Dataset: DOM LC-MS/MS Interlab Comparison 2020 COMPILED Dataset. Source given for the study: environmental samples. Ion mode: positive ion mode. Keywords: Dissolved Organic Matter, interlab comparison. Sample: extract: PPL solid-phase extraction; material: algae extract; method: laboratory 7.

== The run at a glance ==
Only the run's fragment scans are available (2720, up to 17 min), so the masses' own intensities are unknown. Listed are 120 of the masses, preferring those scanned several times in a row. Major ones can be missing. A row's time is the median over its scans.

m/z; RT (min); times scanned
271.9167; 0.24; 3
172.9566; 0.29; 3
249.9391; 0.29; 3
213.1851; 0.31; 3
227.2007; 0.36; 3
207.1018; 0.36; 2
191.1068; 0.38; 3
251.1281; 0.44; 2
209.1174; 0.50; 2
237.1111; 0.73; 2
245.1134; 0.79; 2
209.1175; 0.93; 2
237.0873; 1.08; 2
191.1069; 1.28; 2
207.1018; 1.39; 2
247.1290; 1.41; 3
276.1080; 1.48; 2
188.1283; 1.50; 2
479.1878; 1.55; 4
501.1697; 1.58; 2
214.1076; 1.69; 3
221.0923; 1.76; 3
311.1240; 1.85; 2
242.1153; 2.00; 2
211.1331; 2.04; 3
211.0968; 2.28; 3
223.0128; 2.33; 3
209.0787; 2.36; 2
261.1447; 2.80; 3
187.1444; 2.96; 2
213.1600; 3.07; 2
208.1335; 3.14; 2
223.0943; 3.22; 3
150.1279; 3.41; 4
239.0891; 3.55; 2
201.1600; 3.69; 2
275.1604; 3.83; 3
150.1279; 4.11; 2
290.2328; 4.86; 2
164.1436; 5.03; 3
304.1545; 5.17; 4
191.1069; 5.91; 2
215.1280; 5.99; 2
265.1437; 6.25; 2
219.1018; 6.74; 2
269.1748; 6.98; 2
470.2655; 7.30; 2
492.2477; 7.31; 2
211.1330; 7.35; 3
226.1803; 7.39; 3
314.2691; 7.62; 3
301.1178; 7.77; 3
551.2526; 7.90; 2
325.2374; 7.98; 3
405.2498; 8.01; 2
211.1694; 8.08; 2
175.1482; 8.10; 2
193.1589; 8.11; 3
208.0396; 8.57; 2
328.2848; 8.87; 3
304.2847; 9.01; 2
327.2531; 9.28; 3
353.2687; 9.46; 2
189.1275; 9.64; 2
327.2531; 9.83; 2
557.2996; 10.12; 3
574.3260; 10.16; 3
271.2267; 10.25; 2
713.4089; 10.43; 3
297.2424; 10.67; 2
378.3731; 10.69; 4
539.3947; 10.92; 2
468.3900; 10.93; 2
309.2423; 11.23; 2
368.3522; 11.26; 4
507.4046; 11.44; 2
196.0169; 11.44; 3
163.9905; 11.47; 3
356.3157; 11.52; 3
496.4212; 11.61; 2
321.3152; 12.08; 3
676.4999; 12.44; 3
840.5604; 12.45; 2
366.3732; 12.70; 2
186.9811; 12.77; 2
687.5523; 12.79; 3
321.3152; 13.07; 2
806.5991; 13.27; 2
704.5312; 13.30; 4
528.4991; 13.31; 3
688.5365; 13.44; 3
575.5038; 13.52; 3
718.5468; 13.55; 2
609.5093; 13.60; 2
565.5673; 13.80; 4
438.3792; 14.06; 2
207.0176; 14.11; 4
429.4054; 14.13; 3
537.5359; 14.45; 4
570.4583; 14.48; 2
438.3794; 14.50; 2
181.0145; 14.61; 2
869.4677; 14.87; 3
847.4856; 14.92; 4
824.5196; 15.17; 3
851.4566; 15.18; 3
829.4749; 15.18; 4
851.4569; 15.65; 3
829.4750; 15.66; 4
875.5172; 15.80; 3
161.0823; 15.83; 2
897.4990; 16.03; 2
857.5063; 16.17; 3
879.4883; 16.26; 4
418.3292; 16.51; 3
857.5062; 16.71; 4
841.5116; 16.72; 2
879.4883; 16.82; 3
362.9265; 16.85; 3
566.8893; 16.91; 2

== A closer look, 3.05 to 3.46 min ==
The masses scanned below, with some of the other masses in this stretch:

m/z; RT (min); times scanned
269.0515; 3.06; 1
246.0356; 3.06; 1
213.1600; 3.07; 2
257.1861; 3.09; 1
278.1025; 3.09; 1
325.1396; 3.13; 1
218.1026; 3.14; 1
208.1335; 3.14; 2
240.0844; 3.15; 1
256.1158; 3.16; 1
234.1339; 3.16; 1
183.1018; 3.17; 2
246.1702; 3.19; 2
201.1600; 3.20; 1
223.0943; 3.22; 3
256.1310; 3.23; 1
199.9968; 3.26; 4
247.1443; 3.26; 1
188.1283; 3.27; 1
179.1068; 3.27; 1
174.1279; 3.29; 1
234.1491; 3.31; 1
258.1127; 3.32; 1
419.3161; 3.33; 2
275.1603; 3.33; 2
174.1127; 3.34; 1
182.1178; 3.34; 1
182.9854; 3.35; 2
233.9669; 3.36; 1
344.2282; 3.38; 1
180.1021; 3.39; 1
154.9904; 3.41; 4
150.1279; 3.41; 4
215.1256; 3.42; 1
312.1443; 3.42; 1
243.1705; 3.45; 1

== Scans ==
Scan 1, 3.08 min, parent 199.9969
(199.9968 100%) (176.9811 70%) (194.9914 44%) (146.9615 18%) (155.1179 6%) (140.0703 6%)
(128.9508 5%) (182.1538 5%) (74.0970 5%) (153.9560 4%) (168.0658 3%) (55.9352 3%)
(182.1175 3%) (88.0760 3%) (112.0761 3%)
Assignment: Reads as iron adduct ion (FeC2H9N4O2Na+).

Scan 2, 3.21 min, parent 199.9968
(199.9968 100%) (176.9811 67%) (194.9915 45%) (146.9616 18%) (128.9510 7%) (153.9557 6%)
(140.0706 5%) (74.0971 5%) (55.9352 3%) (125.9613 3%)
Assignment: Reads as iron adduct ion (FeC2H9N4O2Na+).

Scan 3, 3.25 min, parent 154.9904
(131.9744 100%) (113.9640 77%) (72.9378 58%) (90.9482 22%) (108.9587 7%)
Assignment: Likely inorganic or metal-containing ion.

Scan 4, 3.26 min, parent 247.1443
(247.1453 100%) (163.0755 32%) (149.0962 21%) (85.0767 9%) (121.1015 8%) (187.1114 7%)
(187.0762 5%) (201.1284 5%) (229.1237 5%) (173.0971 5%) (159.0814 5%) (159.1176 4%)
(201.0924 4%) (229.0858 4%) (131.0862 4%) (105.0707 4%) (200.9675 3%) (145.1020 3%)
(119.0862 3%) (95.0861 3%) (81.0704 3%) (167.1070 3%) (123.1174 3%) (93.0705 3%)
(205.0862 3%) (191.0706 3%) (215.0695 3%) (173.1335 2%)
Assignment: Ion formula C14H19N2O2+; adduct and structure open. This scan alone may not settle the call.
Peaks:
  81.0704: C6H9+ (loss of C8H10N2O2)
  85.0767: C4H9N2+ (loss of C10H10O2)
  93.0705: C7H9+ (loss of C7H10N2O2)
  95.0861: C7H11+ (loss of C7H8N2O2)
  105.0707: C8H9+ (loss of C6H10N2O2)
  119.0862: C9H11+ (loss of C5H8N2O2)
  121.1015: C9H13+ (loss of C5H6N2O2)
  123.1174: C9H15+ (loss of C5H4N2O2)
  131.0862: C10H11+ (loss of C4H8N2O2)
  145.1020: C11H13+ (loss of C3H6N2O2)
  149.0962: C10H13O+ (loss of C4H6N2O)
  159.0814: C11H11O+ (loss of C3H8N2O)
  159.1176: C12H15+ (loss of C2H4N2O2)
  163.0755: C10H11O2+ (loss of C4H8N2)
  167.1070: C10H15O2+ (loss of C4H4N2)
  173.0971: C12H13O+ (loss of C2H6N2O)
  173.1335: C13H17+ (loss of CH2N2O2)
  187.0762: C12H11O2+ (loss of C2H8N2)
  187.1114: C13H15O+ (loss of CH4N2O)
  201.0924: C13H13O2+ (loss of CH6N2)
  247.1453: C14H19N2O2+ (precursor)

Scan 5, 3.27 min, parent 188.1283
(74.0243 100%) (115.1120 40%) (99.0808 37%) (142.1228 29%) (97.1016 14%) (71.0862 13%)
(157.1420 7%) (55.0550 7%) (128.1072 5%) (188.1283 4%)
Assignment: Tentatively 2-amino-4-oxononanoic acid, CCCCCC(=O)CC(N)C(=O)O (C9H17NO3, [M+H]+). Class: Carboxylic acids and derivatives.
Candidates for C9H17NO3 [M+H]+, with the chance of each:
  2-amino-4-oxononanoic acid, CCCCCC(=O)CC(N)C(=O)O 69%
  none of these 31%
Peaks:
  55.0550: C4H7+ (loss of C5H11NO3)
  71.0862: C5H11+ (loss of C4H7NO3)
  74.0243: C2H4NO2+ (loss of C7H14O)
  97.1016: C7H13+ (loss of C2H5NO3)
  99.0808: C6H11O+ (loss of C3H7NO2)
  115.1120: C7H15O+ (loss of C2H3NO2)
  128.1072: C7H14NO+ (loss of C2H4O2)
  142.1228: C8H16NO+ (loss of CH2O2)
  188.1283: C9H18NO3+ (precursor)

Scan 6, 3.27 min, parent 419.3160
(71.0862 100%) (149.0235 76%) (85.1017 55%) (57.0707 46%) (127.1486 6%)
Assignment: Likely formula C26H42O4 ([M+H]+, ion C26H43O4+). Class: Benzene and substituted derivatives.
Peaks:
  57.0707: C4H9+
  71.0862: C5H11+
  85.1017: C6H13+
  127.1486: C9H19+
  149.0235: C8H5O3+

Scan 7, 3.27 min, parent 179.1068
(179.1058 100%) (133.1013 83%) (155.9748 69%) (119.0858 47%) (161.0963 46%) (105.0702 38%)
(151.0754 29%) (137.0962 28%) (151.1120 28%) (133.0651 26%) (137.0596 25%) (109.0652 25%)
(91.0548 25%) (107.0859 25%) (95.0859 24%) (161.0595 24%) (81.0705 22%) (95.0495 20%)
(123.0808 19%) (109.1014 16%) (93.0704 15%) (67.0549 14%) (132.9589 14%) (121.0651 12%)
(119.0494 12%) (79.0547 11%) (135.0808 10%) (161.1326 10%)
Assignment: Ion formula C11H15O2+; adduct and structure open.
Peaks:
  67.0549: C5H7+ (loss of C6H8O2)
  79.0547: C6H7+ (loss of C5H8O2)
  81.0705: C6H9+ (loss of C5H6O2)
  91.0548: C7H7+ (loss of C4H8O2)
  93.0704: C7H9+ (loss of C4H6O2)
  95.0495: C6H7O+ (loss of C5H8O)
  95.0859: C7H11+ (loss of C4H4O2)
  105.0702: C8H9+ (loss of C3H6O2)
  107.0859: C8H11+ (loss of C3H4O2)
  109.0652: C7H9O+ (loss of C4H6O)
  109.1014: C8H13+ (loss of C3H2O2)
  119.0494: C8H7O+ (loss of C3H8O)
  119.0858: C9H11+ (loss of C2H4O2)
  121.0651: C8H9O+ (loss of C3H6O)
  123.0808: C8H11O+ (loss of C3H4O)
  133.0651: C9H9O+ (loss of C2H6O)
  133.1013: C10H13+ (loss of CH2O2)
  135.0808: C9H11O+ (loss of C2H4O)
  137.0596: C8H9O2+ (loss of C3H6)
  137.0962: C9H13O+ (loss of C2H2O)
  151.0754: C9H11O2+ (loss of C2H4)
  151.1120: C10H15O+ (loss of CO)
  161.0963: C11H13O+ (loss of H2O)
  179.1058: C11H15O2+ (precursor)

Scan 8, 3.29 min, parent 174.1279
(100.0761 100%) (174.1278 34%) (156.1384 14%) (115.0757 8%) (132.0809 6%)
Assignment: Ion formula probably C12H16N+. This scan alone may not settle the call. Much of the strong signal is not assigned to this ion.

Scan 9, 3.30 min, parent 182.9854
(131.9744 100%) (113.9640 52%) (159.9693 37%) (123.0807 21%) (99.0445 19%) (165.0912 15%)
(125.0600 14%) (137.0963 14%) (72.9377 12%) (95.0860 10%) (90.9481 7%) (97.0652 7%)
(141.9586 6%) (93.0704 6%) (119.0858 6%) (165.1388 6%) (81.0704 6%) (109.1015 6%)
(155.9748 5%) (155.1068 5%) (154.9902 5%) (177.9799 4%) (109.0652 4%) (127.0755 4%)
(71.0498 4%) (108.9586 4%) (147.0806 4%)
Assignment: Reads as iron adduct ion (FeC5H7N2O2+). This scan alone may not settle the call.

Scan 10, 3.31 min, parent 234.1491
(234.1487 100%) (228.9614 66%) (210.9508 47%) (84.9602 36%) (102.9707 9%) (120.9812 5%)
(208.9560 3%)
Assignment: Likely inorganic or metal-containing ion.

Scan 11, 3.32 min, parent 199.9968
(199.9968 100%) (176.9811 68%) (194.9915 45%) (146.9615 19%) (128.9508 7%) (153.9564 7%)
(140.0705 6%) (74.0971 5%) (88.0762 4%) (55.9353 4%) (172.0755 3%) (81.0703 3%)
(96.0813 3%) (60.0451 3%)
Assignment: Reads as iron adduct ion (FeC2H9N4O2Na+).

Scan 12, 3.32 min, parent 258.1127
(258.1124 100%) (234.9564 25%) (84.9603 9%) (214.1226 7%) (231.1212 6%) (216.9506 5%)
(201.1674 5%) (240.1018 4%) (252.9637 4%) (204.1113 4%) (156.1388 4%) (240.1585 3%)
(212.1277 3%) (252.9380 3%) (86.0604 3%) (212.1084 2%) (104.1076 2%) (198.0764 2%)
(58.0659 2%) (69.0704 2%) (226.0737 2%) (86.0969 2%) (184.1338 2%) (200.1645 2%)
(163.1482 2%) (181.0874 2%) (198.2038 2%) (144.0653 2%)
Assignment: Ion formula probably C15H16NO3+.

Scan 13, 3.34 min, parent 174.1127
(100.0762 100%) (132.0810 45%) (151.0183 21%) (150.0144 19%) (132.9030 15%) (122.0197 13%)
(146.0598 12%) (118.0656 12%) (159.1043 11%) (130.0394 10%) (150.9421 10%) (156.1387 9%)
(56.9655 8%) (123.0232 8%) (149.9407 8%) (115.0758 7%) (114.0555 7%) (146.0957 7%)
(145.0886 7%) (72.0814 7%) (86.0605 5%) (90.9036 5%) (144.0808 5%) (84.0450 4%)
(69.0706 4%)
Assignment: Likely formula C8H15NO3 ([M+H]+, ion C8H16NO3+).

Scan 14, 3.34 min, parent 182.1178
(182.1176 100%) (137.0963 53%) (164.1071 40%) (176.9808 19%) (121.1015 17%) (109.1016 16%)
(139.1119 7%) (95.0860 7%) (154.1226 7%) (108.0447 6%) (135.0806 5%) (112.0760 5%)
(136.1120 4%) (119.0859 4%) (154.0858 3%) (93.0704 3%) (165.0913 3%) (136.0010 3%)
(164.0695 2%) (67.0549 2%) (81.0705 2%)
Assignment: Ion formula C10H16NO2+; adduct and structure open.
Peaks:
  67.0549: C5H7+ (loss of C5H9NO2)
  81.0705: C6H9+ (loss of C4H7NO2)
  93.0704: C7H9+ (loss of C3H7NO2)
  95.0860: C7H11+ (loss of C3H5NO2)
  108.0447: C6H6NO+ (loss of C4H10O)
  109.1016: C8H13+ (loss of C2H3NO2)
  112.0760: C6H10NO+ (loss of C4H6O)
  119.0859: C9H11+ (loss of CH5NO2)
  121.1015: C9H13+ (loss of CH3NO2)
  135.0806: C9H11O+ (loss of CH5NO)
  136.1120: C9H14N+ (loss of CH2O2)
  137.0963: C9H13O+ (loss of CH3NO)
  139.1119: C9H15O+ (loss of HNCO)
  154.0858: C8H12NO2+ (loss of C2H4)
  154.1226: C9H16NO+ (loss of CO)
  164.1071: C10H14NO+ (loss of H2O)
  165.0913: C10H13O2+ (loss of NH3)
  182.1176: C10H16NO2+ (precursor)

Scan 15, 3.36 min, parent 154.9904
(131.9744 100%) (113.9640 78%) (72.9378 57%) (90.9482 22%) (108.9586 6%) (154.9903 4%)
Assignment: Likely inorganic or metal-containing ion.

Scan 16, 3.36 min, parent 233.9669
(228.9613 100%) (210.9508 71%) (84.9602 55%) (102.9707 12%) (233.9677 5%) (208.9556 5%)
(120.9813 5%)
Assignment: Likely inorganic or metal-containing ion.

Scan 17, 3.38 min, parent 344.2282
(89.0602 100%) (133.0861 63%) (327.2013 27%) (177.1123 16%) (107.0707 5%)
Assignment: heptaethylene glycol, OCCOCCOCCOCCOCCOCCOCCO; C14H30O8, [M+NH4]+. No standard was run.
Candidates for C14H30O8 [M+NH4]+, with the chance of each:
  heptaethylene glycol, OCCOCCOCCOCCOCCOCCOCCO 96%
  none of these 4%
Peaks:
  89.0602: C4H9O2+
  107.0707: C4H11O3+
  133.0861: C6H13O3+
  177.1123: C8H17O4+
  327.2013: C14H31O8+ (loss of NH3)

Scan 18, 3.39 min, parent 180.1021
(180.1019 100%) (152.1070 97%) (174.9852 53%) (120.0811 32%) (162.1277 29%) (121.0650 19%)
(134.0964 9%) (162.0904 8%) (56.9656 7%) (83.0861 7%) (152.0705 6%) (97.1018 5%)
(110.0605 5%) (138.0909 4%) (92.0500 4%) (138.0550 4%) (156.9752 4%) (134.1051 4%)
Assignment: Likely formula C10H13NO2 ([M+H]+, ion C10H14NO2+).
Candidates for C10H13NO2 [M+H]+, with the chance of each:
  fusaric acid, CCCCc1ccc(C(=O)O)nc1 34%
  none of these 66%
Peaks:
  83.0861: C6H11+ (loss of C4H3NO2)
  92.0500: C6H6N+ (loss of C4H8O2)
  97.1018: C7H13+ (loss of C3HNO2)
  110.0605: C6H8NO+ (loss of C4H6O)
  120.0811: C8H10N+ (loss of C2H4O2)
  121.0650: C8H9O+ (loss of C2H5NO)
  134.0964: C9H12N+ (loss of CH2O2)
  138.0550: C7H8NO2+ (loss of C3H6)
  138.0909: C8H12NO+ (loss of C2H2O)
  152.0705: C8H10NO2+ (loss of C2H4)
  152.1070: C9H14NO+ (loss of CO)
  180.1019: C10H14NO2+ (precursor)

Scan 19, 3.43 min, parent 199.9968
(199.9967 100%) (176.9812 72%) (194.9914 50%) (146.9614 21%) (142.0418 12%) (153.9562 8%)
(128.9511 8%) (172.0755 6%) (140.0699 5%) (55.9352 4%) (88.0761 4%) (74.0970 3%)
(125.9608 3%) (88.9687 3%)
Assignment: Reads as iron adduct ion (FeC2H9N4O2Na+).

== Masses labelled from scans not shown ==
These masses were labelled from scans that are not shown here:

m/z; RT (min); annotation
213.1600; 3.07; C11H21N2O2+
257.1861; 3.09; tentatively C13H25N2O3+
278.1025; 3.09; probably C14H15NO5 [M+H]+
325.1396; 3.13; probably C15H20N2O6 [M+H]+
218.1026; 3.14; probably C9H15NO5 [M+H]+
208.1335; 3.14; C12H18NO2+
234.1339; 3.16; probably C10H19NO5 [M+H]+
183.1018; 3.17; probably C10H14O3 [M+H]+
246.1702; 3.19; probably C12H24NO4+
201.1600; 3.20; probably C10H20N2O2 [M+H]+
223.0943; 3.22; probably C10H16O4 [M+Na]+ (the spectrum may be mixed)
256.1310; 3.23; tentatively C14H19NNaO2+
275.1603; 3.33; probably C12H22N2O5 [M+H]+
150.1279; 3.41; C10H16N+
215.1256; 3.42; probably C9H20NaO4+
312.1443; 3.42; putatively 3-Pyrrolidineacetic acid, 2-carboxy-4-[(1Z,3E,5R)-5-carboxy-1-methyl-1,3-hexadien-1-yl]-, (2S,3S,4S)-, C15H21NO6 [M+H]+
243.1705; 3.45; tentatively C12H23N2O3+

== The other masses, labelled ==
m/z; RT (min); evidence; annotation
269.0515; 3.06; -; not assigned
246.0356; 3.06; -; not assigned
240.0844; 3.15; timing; probably [M+Na]+ of the molecule that gives 218.1026 (C9H15NO5)
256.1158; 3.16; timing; probably [M+Na]+ of the molecule that gives 234.1339 (C10H19NO5)
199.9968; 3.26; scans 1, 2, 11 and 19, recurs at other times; probably an iron adduct ion (perhaps background, or a peak's tail)
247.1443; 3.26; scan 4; probably C14H19N2O2+
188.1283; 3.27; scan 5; tentatively 2-amino-4-oxononanoic acid, C9H17NO3 [M+H]+
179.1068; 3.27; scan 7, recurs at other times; C11H15O2+ (perhaps background, or a peak's tail)
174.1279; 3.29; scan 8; tentatively C12H16N+ (the spectrum may be mixed)
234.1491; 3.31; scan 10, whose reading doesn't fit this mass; not assigned
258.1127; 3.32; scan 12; tentatively C15H16NO3+
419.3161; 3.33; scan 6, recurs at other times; probably C26H42O4 [M+H]+ (perhaps background, or a peak's tail)
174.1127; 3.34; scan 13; probably C8H15NO3 [M+H]+
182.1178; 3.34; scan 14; C10H16NO2+
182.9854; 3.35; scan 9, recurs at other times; probably an iron adduct ion (perhaps background, or a peak's tail)
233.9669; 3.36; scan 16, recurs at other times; probably an inorganic or metal-containing ion (perhaps background, or a peak's tail)
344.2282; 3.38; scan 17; heptaethylene glycol, C14H30O8 [M+NH4]+, usually a lab contaminant
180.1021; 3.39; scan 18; probably C10H13NO2 [M+H]+
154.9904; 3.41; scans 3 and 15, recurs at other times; probably an inorganic or metal-containing ion (perhaps background, or a peak's tail)

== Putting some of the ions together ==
- At 3.14 min, 2 masses probably come from one molecule, C9H15NO5: 218.1026 [M+H]+ and 240.0844 [M+Na]+.
- At 3.16 min, 2 masses probably come from one molecule, C10H19NO5: 234.1339 [M+H]+ and 256.1158 [M+Na]+.